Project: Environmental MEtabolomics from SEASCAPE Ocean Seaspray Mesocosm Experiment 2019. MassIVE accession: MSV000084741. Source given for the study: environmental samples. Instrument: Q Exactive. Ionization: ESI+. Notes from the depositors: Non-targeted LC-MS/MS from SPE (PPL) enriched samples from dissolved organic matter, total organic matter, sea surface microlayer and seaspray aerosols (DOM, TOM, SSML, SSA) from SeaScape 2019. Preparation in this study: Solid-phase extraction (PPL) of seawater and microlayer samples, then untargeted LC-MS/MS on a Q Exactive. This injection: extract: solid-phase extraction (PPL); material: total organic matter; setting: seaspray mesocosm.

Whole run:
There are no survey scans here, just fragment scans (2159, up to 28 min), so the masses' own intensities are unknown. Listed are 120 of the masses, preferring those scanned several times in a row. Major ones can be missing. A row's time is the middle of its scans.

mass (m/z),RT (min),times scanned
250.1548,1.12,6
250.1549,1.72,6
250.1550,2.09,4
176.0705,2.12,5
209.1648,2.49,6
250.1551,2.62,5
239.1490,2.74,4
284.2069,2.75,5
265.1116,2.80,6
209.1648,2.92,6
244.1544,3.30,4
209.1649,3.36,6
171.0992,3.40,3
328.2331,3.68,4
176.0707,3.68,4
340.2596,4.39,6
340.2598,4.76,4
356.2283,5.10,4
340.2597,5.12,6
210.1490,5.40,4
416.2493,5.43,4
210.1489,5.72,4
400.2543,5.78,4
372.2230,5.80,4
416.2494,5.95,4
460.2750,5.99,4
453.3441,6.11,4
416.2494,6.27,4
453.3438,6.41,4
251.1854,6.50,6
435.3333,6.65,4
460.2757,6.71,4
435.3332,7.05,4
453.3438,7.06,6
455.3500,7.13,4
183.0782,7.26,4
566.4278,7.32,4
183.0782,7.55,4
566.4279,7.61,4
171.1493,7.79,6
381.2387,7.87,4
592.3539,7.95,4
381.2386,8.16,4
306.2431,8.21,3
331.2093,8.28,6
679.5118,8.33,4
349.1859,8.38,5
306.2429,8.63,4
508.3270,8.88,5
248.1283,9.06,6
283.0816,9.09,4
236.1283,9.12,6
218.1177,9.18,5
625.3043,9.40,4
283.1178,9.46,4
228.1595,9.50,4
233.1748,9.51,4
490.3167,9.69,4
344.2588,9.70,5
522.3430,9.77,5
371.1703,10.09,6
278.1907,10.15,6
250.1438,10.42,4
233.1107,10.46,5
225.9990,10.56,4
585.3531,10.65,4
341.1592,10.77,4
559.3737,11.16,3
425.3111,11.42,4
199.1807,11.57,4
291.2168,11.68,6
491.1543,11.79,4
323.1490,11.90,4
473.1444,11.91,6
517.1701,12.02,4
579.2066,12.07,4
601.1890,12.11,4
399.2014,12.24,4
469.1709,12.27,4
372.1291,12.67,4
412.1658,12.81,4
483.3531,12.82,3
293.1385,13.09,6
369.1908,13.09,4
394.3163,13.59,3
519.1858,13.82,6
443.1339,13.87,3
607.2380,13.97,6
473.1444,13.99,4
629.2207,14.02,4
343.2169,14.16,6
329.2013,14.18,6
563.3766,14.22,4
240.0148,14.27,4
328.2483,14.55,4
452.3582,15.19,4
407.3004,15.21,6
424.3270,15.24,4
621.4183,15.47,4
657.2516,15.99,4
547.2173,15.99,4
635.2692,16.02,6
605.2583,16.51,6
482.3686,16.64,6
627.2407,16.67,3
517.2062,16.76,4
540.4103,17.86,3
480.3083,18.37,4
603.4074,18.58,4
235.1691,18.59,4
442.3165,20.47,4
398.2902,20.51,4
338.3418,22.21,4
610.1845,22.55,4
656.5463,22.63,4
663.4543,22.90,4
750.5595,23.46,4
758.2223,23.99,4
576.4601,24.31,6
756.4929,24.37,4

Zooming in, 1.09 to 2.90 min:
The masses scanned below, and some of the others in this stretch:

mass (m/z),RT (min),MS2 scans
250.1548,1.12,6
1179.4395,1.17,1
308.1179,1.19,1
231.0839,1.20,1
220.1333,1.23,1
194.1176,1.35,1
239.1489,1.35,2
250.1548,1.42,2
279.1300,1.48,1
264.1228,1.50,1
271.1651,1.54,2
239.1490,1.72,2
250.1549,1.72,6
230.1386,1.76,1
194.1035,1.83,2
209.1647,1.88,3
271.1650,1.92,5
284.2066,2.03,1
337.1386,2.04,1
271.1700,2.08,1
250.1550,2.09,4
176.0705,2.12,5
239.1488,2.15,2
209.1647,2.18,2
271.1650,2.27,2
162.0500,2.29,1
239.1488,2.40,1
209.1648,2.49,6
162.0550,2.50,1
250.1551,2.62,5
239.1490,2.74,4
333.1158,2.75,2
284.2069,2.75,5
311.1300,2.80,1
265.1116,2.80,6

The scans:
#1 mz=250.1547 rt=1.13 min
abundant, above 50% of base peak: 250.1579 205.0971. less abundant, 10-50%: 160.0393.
Neutral losses: C2H7N to 205.0971. Formula candidates: C13H20N3O2+, score 0.49.

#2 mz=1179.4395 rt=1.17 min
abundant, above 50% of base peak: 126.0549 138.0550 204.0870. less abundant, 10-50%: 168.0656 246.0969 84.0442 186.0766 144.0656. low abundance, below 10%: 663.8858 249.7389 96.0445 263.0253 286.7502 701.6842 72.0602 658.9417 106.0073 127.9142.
Small ions: 168.0656 C8H10NO3+, 144.0656 C6H10NO3+, 138.0550 C7H8NO2+, 126.0549 C6H8NO2+, 96.0445 C5H6NO+, 84.0442 C4H6NO+. Possible markers: 84.0442 (glutamate or glutamine fragment).

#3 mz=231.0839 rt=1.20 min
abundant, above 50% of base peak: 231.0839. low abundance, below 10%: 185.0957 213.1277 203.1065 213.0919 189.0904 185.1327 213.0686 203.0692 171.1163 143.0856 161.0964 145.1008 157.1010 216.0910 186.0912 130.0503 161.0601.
Small ions: 171.1163 C13H15+, 157.1010 C12H13+, 145.1008 C11H13+, 143.0856 C11H11+.

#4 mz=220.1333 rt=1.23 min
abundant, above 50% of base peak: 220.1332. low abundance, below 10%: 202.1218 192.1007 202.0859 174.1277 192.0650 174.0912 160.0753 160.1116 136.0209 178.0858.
Ion C13H18NO2+, likely [M+H]+ of C13H17NO2; structure open.
Assigned peaks: 220.1332 C13H18NO2+ (precursor) | 202.1218 C13H16NO+ | 178.0858 C10H12NO2+ | 174.1277 C12H16N+ | 174.0912 C11H12NO+ | 160.1116 C11H14N+ | 160.0753 C10H10NO+

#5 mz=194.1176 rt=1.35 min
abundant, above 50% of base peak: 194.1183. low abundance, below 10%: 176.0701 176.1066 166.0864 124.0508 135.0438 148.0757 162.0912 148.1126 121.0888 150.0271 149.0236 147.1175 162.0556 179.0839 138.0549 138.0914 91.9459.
Ion C11H16NO2+, likely [M+H]+ of C11H15NO2; structure open.
Assigned peaks: 194.1183 C11H16NO2+ (precursor) | 176.1066 C11H14NO+ | 166.0864 C9H12NO2+ | 162.0912 C10H12NO+ | 148.1126 C10H14N+ | 148.0757 C9H10NO+ | 138.0914 C8H12NO+ | 138.0549 C7H8NO2+ | 135.0438 C8H7O2+ | 121.0888 C8H11N+•

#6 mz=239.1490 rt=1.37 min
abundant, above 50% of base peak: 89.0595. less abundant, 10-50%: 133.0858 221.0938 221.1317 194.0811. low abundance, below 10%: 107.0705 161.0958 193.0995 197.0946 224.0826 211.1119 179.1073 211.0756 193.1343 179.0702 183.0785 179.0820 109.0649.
Small ions: 133.0858 C6H13O3+, 107.0705 C4H11O3+, 89.0595 C4H9O2+. Possible markers: 133.0858 (polyethylene glycol unit), 89.0595 (polyethylene glycol unit). Formula candidates: C10H23O6+, score 0.36.

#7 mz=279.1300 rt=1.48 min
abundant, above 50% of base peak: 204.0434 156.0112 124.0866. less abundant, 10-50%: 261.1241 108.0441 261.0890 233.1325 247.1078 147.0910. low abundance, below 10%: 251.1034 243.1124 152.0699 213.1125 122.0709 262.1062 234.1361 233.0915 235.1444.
Small ions: 108.0441 C6H6NO+.

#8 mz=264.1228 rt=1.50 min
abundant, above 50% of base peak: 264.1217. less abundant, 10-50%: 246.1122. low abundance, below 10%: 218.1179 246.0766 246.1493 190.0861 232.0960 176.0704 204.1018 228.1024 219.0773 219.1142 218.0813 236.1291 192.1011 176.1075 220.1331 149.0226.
Ion C14H18NO4+, likely [M+H]+ of C14H17NO4; structure open.
Assigned peaks: 264.1217 C14H18NO4+ (precursor) | 246.1122 C14H16NO3+ | 232.0960 C13H14NO3+ | 228.1024 C14H14NO2+ | 220.1331 C13H18NO2+ | 218.1179 C13H16NO2+ | 218.0813 C12H12NO3+ | 204.1018 C12H14NO2+ | 192.1011 C11H14NO2+ | 190.0861 C11H12NO2+ | 176.1075 C11H14NO+ | 176.0704 C10H10NO2+ | 149.0226 C8H5O3+

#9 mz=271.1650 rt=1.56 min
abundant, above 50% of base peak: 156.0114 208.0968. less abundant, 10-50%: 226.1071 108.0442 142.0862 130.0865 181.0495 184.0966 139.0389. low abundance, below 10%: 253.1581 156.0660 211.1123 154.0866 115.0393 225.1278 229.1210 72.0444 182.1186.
Ion C13H23N2O4+, likely [M+H]+ of C13H22N2O4; structure open. This scan alone may not settle the call.
Assigned peaks: 226.1071 C11H16NO4+ | 208.0968 C11H14NO3+ | 184.0966 C9H14NO3+ | 156.0660 C7H10NO3+ | 154.0866 C8H12NO2+ | 142.0862 C7H12NO2+ | 139.0389 C7H7O3+ | 130.0865 C6H12NO2+ | 115.0393 C5H7O3+ | 108.0442 C6H6NO+ | 72.0444 C3H6NO+

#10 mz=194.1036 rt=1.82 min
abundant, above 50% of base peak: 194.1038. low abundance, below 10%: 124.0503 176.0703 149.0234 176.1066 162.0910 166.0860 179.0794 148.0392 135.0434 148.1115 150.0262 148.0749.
Ion formula probably C8H12N5O+.

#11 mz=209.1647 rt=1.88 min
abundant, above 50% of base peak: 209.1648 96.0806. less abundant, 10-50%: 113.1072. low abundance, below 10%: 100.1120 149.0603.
Composition C12H21N2O+; not identified further. This scan alone may not settle the call.
Possible structures for C12H20N2O [M+H]+ (probability): 1-(3,4,5,6-tetrahydro-2H-azepin-7-yl)azepan-2-one, O=C1CCCCCN1C1=NCCCCC1 (11%) | none of these (89%)
Assigned peaks: 209.1648 C12H21N2O+ (precursor) | 113.1072 C6H13N2+ | 100.1120 C6H14N+ | 96.0806 C6H10N+

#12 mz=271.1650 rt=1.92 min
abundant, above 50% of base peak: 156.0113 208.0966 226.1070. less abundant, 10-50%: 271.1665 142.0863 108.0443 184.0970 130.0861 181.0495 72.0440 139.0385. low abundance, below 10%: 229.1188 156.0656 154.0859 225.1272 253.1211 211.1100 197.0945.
Ion formula probably C13H23N2O4+. This scan alone may not settle the call.
Assigned peaks: 271.1665 C13H23N2O4+ (precursor) | 229.1188 C10H17N2O4+ | 226.1070 C11H16NO4+ | 208.0966 C11H14NO3+ | 184.0970 C9H14NO3+ | 156.0656 C7H10NO3+ | 154.0859 C8H12NO2+ | 142.0863 C7H12NO2+ | 139.0385 C7H7O3+ | 130.0861 C6H12NO2+ | 108.0443 C6H6NO+ | 72.0440 C3H6NO+

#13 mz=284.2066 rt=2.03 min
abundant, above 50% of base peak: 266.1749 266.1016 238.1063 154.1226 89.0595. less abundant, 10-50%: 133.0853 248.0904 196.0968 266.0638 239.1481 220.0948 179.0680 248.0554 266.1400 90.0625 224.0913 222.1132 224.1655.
Composition C12H30NO6+; not identified further. This scan alone may not settle the call.

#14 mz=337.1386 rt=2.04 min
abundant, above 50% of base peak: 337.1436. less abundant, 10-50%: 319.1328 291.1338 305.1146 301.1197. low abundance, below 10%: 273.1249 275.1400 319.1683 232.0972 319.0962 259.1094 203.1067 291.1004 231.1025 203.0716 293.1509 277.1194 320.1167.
Neutral losses: CH2O2 to 291.1338.

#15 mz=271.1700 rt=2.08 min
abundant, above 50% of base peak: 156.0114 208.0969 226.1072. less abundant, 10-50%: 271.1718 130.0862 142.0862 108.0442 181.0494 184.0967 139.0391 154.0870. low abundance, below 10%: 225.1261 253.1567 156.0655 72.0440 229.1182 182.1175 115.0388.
No confident match or formula.

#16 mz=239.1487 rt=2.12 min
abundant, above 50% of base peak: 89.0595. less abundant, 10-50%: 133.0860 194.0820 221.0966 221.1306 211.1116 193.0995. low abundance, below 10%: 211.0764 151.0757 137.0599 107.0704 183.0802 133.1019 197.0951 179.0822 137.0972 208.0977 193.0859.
Small ions: 133.0860 C6H13O3+, 107.0704 C4H11O3+, 89.0595 C4H9O2+. Possible markers: 133.0860 (polyethylene glycol unit), 89.0595 (polyethylene glycol unit). Formula candidates: C10H23O6+, score 0.42.

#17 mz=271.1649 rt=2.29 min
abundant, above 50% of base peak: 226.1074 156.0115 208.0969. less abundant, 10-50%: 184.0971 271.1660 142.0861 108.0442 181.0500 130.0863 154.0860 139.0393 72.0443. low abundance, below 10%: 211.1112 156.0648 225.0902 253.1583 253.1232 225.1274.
Composition C13H23N2O4+; not identified further. This scan alone may not settle the call.
Assigned peaks: 271.1660 C13H23N2O4+ (precursor) | 226.1074 C11H16NO4+ | 208.0969 C11H14NO3+ | 184.0971 C9H14NO3+ | 156.0648 C7H10NO3+ | 154.0860 C8H12NO2+ | 142.0861 C7H12NO2+ | 139.0393 C7H7O3+ | 130.0863 C6H12NO2+ | 108.0442 C6H6NO+ | 72.0443 C3H6NO+

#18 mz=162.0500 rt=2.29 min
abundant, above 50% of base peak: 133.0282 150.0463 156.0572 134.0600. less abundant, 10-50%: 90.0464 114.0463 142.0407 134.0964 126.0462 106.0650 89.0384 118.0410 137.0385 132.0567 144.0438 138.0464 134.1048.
Neutral losses: CH4S to 114.0463. Small ions: 89.0384 C7H5+.

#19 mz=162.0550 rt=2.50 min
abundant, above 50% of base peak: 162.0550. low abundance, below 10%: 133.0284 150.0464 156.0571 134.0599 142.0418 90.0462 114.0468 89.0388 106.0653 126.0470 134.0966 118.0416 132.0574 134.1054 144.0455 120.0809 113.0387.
Composition C9H8NO2+; not identified further.
Possible structures (probability): 2-(methylcarbamoyl)benzoic acid, CNC(=O)c1ccccc1C(=O)O as [M+H-H2O]+ (7%) | N-Methylphthalimide, CN1C(=O)c2ccccc2C1=O as [M+H]+ (5%) | Hippuric acid, O=C(O)CNC(=O)c1ccccc1 as [M+H-H2O]+ (4%) | none of these (84%)
Assigned peaks: 162.0550 C9H8NO2+ (precursor) | 134.0599 C8H8NO+ | 133.0284 C8H5O2+ | 106.0653 C7H8N+ | 90.0462 C7H6+• | 89.0388 C7H5+

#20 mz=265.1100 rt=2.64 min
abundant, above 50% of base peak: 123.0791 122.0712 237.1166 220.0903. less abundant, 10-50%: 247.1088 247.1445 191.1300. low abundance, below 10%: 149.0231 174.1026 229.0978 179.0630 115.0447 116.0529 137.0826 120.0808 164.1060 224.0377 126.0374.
Small ions: 174.1026 C10H12N3+, 122.0712 C6H8N3+, 120.0808 C8H10N+.

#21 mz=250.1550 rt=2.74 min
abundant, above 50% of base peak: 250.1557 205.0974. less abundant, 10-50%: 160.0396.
Ion formula probably C13H20N3O2+.
Assigned peaks: 250.1557 C13H20N3O2+ (precursor) | 205.0974 C11H13N2O2+

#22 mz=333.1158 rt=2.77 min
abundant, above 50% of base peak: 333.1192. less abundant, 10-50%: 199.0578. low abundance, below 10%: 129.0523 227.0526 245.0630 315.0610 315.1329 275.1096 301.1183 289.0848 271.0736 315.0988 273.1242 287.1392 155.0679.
Formula candidates: C12H22NaO9+, score 0.13.

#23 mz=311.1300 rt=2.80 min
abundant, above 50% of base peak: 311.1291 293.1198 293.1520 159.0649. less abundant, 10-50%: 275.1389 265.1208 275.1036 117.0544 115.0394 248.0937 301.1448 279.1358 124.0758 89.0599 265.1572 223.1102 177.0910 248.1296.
Neutral losses: H2O to 293.1198. Small ions: 117.0544 C5H9O3+, 115.0394 C5H7O3+, 89.0599 C4H9O2+. Possible markers: 89.0599 (polyethylene glycol unit).

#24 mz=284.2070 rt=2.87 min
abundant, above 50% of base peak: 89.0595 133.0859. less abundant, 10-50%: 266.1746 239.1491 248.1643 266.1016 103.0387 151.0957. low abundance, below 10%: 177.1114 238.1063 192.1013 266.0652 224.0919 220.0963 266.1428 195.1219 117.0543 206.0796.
Ion C12H30NO6+, likely [M+NH4]+ of C12H26O6; structure open. Class: Organooxygen compounds.
Possible structures for C12H26O6 [M+NH4]+ (probability): 3,6,9,12,15-Pentaoxaheptadecan-1-ol, CCOCCOCCOCCOCCOCCO (41%) | none of these (59%)
Assigned peaks: 239.1491 C10H23O6+ | 195.1219 C8H19O5+ | 151.0957 C6H15O4+ | 133.0859 C6H13O3+ | 117.0543 C5H9O3+ | 103.0387 C4H7O3+ | 89.0595 C4H9O2+

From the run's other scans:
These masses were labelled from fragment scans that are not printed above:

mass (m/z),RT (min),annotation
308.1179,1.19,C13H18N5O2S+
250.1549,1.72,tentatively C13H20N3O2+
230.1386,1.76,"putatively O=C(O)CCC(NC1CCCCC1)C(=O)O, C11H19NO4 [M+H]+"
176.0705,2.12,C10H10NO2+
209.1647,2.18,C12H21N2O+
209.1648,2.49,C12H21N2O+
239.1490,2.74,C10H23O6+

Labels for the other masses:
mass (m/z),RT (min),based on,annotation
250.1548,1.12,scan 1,unknown
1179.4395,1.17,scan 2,unknown
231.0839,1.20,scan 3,unknown
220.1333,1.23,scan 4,probably C13H17NO2 [M+H]+
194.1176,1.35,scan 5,probably C11H15NO2 [M+H]+
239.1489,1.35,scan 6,unknown
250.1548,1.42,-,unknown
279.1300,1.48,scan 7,unknown
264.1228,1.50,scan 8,probably C14H17NO4 [M+H]+
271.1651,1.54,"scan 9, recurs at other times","probably C13H22N2O4 [M+H]+ (perhaps background, or a peak's tail)"
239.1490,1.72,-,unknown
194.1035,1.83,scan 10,tentatively C8H12N5O+
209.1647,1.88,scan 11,probably C12H21N2O+
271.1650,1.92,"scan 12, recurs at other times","tentatively C13H23N2O4+ (perhaps background, or a peak's tail)"
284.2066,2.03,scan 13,probably C12H30NO6+
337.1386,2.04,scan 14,unknown
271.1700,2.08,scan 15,unknown
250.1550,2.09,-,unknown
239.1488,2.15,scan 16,unknown
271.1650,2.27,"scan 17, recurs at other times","probably C13H23N2O4+ (perhaps background, or a peak's tail)"
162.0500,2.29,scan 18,unknown
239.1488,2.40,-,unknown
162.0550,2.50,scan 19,C9H8NO2+
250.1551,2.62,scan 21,tentatively C13H20N3O2+
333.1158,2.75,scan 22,unknown
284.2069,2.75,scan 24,"probably C12H26O6 [M+NH4]+, in a PEG-type series, so probably a contaminant"
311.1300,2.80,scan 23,unknown
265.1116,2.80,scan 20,unknown